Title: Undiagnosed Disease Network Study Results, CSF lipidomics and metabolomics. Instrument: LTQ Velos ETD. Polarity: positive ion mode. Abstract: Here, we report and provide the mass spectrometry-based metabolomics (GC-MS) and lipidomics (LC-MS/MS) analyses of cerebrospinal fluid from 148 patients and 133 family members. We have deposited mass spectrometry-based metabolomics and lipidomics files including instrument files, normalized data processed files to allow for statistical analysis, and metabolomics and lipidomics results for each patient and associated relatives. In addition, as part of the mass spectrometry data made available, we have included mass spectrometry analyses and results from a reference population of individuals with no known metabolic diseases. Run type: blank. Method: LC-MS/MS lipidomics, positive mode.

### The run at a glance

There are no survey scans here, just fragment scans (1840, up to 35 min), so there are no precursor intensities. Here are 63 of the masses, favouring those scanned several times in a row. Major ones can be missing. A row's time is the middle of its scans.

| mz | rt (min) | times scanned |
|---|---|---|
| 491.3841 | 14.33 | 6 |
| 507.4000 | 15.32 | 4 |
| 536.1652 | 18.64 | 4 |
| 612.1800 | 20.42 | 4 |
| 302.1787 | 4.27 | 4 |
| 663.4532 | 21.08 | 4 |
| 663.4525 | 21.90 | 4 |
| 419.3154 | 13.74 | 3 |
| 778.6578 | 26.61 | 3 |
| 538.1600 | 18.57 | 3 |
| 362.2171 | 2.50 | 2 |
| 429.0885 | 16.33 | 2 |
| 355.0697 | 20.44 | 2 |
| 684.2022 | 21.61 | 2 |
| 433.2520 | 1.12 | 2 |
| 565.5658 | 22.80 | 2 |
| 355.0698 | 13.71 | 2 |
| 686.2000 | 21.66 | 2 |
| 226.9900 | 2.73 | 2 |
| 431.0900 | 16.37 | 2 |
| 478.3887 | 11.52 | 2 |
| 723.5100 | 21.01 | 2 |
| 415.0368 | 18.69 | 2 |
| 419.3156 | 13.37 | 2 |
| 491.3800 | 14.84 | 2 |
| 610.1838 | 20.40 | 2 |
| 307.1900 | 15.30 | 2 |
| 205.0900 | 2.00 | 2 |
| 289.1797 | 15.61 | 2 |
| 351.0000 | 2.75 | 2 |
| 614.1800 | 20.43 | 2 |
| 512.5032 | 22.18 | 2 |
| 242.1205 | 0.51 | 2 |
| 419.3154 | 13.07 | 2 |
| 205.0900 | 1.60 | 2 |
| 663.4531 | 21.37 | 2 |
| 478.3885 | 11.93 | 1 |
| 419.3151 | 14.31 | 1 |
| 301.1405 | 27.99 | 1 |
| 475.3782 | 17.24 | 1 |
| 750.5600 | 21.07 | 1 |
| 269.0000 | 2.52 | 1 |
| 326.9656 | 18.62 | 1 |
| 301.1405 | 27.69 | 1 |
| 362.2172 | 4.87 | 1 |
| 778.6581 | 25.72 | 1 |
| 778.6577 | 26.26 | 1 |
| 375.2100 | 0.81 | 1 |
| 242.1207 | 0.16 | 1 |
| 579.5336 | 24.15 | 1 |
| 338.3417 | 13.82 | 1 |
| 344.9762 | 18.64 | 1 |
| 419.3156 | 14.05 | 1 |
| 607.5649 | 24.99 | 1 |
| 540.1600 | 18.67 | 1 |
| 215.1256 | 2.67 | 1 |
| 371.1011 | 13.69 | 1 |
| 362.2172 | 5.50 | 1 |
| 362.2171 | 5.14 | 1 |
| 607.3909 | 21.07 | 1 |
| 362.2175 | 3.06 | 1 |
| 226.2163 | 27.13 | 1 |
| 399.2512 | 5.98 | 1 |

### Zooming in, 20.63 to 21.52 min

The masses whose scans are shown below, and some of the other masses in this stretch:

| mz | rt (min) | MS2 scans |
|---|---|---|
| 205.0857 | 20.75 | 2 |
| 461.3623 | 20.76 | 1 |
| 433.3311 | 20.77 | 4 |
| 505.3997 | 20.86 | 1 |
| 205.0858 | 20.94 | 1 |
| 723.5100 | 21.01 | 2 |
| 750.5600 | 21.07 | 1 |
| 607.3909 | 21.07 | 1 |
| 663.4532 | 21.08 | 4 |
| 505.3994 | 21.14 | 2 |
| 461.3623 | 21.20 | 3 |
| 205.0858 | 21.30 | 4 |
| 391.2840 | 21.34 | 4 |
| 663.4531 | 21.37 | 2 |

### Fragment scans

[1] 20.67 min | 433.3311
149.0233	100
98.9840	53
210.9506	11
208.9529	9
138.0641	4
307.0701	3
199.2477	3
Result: Ion formula probably C27H45O4+.
Possible structures for C27H44O4 [M+H]+ (probability):
0.16 2-O-decyl 1-O-nonyl benzene-1,2-dicarboxylate, CCCCCCCCCCOC(=O)c1ccccc1C(=O)OCCCCCCCCC
0.84 other
Peak assignments:
149.0233 = C8H5O3+

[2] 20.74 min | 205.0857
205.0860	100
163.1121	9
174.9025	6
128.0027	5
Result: Ion formula probably C12H13O3+. This scan alone may not settle the call.

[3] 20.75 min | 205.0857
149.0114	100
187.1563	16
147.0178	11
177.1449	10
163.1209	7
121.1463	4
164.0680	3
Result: Ion formula probably C12H13O3+. This scan alone may not settle the call. Some main peaks are unassigned, so the spectrum may be mixed.

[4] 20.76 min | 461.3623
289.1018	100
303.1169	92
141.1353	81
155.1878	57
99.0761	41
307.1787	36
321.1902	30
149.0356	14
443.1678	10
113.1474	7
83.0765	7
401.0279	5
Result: Ion formula C29H49O4+; adduct and structure open. This scan alone may not settle the call. Some main peaks are unassigned, so the spectrum may be mixed.

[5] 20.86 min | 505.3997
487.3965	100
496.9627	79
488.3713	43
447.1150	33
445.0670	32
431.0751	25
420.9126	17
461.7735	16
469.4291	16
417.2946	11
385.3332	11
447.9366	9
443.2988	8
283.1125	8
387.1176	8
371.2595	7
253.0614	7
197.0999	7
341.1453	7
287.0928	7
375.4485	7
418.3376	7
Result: Ion formula probably C30H53N2O4+.

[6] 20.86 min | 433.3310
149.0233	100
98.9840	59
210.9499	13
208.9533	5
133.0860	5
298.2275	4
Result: Ion formula probably C27H45O4+.
Possible structures for C27H44O4 [M+H]+ (probability):
0.16 2-O-decyl 1-O-nonyl benzene-1,2-dicarboxylate, CCCCCCCCCCOC(=O)c1ccccc1C(=O)OCCCCCCCCC
0.84 other
Peak assignments:
149.0233 = C8H5O3+

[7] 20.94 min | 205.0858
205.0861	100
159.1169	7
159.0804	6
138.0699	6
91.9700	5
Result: Ion formula probably C12H13O3+. This scan alone may not settle the call.

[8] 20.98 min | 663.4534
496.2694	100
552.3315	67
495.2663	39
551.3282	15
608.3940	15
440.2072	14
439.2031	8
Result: Likely Tris(2,4-di-tert-butylphenyl)phosphate, CC(C)(C)c1ccc(OP(=O)(Oc2ccc(C(C)(C)C)cc2C(C)(C)C)Oc2ccc(C(C)(C)C)cc2C(C)(C)C)c(C(C)(C)C)c1 (C42H63O4P, [M+H]+).

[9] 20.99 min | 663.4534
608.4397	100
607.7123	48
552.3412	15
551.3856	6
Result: Likely Tris(2,4-di-tert-butylphenyl)phosphate, CC(C)(C)c1ccc(OP(=O)(Oc2ccc(C(C)(C)C)cc2C(C)(C)C)Oc2ccc(C(C)(C)C)cc2C(C)(C)C)c(C(C)(C)C)c1 (C42H63O4P, [M+H]+). Likely class: Organic phosphoric acids and derivatives. This scan alone may not settle the call.
Possible structures for C42H63O4P [M+H]+ (probability):
0.77 Tris(2,4-di-tert-butylphenyl)phosphate, CC(C)(C)c1ccc(OP(=O)(Oc2ccc(C(C)(C)C)cc2C(C)(C)C)Oc2ccc(C(C)(C)C)cc2C(C)(C)C)c(C(C)(C)C)c1
0.23 other

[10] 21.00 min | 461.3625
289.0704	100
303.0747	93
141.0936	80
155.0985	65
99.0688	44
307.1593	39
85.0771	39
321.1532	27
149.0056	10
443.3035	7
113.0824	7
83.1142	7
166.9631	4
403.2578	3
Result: Ion formula C29H49O4+; adduct and structure open. This scan alone may not settle the call. Some main peaks are unassigned, so the spectrum may be mixed.

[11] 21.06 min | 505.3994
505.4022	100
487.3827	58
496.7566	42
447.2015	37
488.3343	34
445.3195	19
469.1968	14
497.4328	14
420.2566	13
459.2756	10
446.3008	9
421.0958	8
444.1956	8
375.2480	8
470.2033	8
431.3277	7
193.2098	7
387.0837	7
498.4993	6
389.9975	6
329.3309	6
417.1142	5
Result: Ion formula probably C30H53N2O4+. This scan alone may not settle the call.

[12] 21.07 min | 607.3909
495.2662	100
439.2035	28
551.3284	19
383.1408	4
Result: C38H56O4P+; most likely C38H55O4P as [M+H]+. No structure assigned.
Possible structures for C38H55O4P [M+H]+ (probability):
0.16 CC(C)(C)c1ccc(OP(=O)(Oc2ccc(C(C)(C)C)cc2C(C)(C)C)Oc2ccc(C(C)(C)C)cc2C(C)(C)C)cc1 (in silico)
0.04 (2-tert-butylphenyl) bis(2,4-ditert-butylphenyl) phosphate, CC(C)(C)c1ccc(OP(=O)(Oc2ccccc2C(C)(C)C)Oc2ccc(C(C)(C)C)cc2C(C)(C)C)c(C(C)(C)C)c1
0.80 other
Peak assignments:
551.3284 = C34H48O4P+ (loss of C4H8)
495.2662 = C30H40O4P+
439.2035 = C26H32O4P+

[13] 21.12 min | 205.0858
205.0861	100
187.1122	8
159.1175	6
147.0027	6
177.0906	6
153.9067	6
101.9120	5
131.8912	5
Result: Ion formula probably C12H13O3+. This scan alone may not settle the call.

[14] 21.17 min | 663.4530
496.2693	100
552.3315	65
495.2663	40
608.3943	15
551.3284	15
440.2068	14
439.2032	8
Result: Likely Tris(2,4-di-tert-butylphenyl)phosphate, CC(C)(C)c1ccc(OP(=O)(Oc2ccc(C(C)(C)C)cc2C(C)(C)C)Oc2ccc(C(C)(C)C)cc2C(C)(C)C)c(C(C)(C)C)c1 (C42H63O4P, [M+H]+).

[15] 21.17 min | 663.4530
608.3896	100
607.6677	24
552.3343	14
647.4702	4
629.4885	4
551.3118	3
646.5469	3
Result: Ion formula C42H64O4P+; adduct and structure open. This scan alone may not settle the call. Some main peaks are unassigned, so the spectrum may be mixed.

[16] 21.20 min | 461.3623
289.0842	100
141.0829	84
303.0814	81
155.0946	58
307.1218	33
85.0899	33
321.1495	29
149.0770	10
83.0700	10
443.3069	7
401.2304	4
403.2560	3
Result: Ion formula probably C29H49O4+. This scan alone may not settle the call. Some main peaks are unassigned, so the spectrum may be mixed.

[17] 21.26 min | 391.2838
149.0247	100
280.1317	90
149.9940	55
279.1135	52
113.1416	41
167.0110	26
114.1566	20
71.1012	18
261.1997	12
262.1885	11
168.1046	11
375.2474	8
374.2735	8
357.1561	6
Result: Ion formula probably C24H39O4+. Some main peaks are unassigned, so the spectrum may be mixed.

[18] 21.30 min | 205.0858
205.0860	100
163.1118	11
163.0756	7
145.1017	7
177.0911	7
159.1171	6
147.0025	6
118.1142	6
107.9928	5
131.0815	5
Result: Ion formula C12H13O3+; adduct and structure open. This scan alone may not settle the call.

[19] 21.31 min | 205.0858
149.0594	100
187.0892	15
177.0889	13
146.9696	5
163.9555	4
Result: Ion formula probably C12H13O3+.
Peak assignments:
149.0594 = C9H9O2+ (loss of C3H4O)

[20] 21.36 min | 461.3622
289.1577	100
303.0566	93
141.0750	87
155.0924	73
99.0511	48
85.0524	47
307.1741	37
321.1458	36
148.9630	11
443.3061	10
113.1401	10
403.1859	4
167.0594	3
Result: Ion formula C29H49O4+; adduct and structure open. This scan alone may not settle the call. Some main peaks are unassigned, so the spectrum may be mixed.

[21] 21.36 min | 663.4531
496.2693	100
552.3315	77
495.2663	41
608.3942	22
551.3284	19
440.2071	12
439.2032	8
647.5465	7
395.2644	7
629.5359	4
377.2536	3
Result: Likely Tris(2,4-di-tert-butylphenyl)phosphate, CC(C)(C)c1ccc(OP(=O)(Oc2ccc(C(C)(C)C)cc2C(C)(C)C)Oc2ccc(C(C)(C)C)cc2C(C)(C)C)c(C(C)(C)C)c1 (C42H63O4P, [M+H]+).

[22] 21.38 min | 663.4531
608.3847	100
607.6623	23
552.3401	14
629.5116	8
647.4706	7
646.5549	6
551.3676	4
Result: Ion formula C42H64O4P+; adduct and structure open. This scan alone may not settle the call. Some main peaks are unassigned, so the spectrum may be mixed.

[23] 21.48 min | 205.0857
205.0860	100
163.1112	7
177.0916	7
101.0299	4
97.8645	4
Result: Ion formula probably C12H13O3+. This scan alone may not settle the call.

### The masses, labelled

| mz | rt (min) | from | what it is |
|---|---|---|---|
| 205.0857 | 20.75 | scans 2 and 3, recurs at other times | tentatively C12H13O3+ (perhaps background, or a peak's tail) |
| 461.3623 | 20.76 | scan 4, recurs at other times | probably C29H49O4+ (the spectrum may be mixed) (perhaps background, or a peak's tail) |
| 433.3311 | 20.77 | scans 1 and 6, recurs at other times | tentatively C27H45O4+ (perhaps background, or a peak's tail) |
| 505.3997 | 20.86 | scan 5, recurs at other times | tentatively C30H53N2O4+ (perhaps background, or a peak's tail) |
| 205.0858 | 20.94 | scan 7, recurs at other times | tentatively C12H13O3+ (perhaps background, or a peak's tail) |
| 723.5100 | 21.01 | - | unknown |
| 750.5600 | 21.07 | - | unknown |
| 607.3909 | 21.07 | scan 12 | probably C38H55O4P [M+H]+ |
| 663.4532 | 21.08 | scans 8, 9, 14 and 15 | likely Tris(2,4-di-tert-butylphenyl)phosphate, C42H63O4P [M+H]+, usually a lab contaminant |
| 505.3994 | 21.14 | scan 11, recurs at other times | tentatively C30H53N2O4+ (perhaps background, or a peak's tail) |
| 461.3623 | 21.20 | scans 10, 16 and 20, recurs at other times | probably C29H49O4+ (the spectrum may be mixed) (perhaps background, or a peak's tail) |
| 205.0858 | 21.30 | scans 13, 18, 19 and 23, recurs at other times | tentatively C12H13O3+ (perhaps background, or a peak's tail) |
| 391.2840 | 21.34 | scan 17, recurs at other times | tentatively C24H39O4+ (the spectrum may be mixed) (perhaps background, or a peak's tail) |
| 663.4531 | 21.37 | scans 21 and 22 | likely Tris(2,4-di-tert-butylphenyl)phosphate, C42H63O4P [M+H]+, usually a lab contaminant |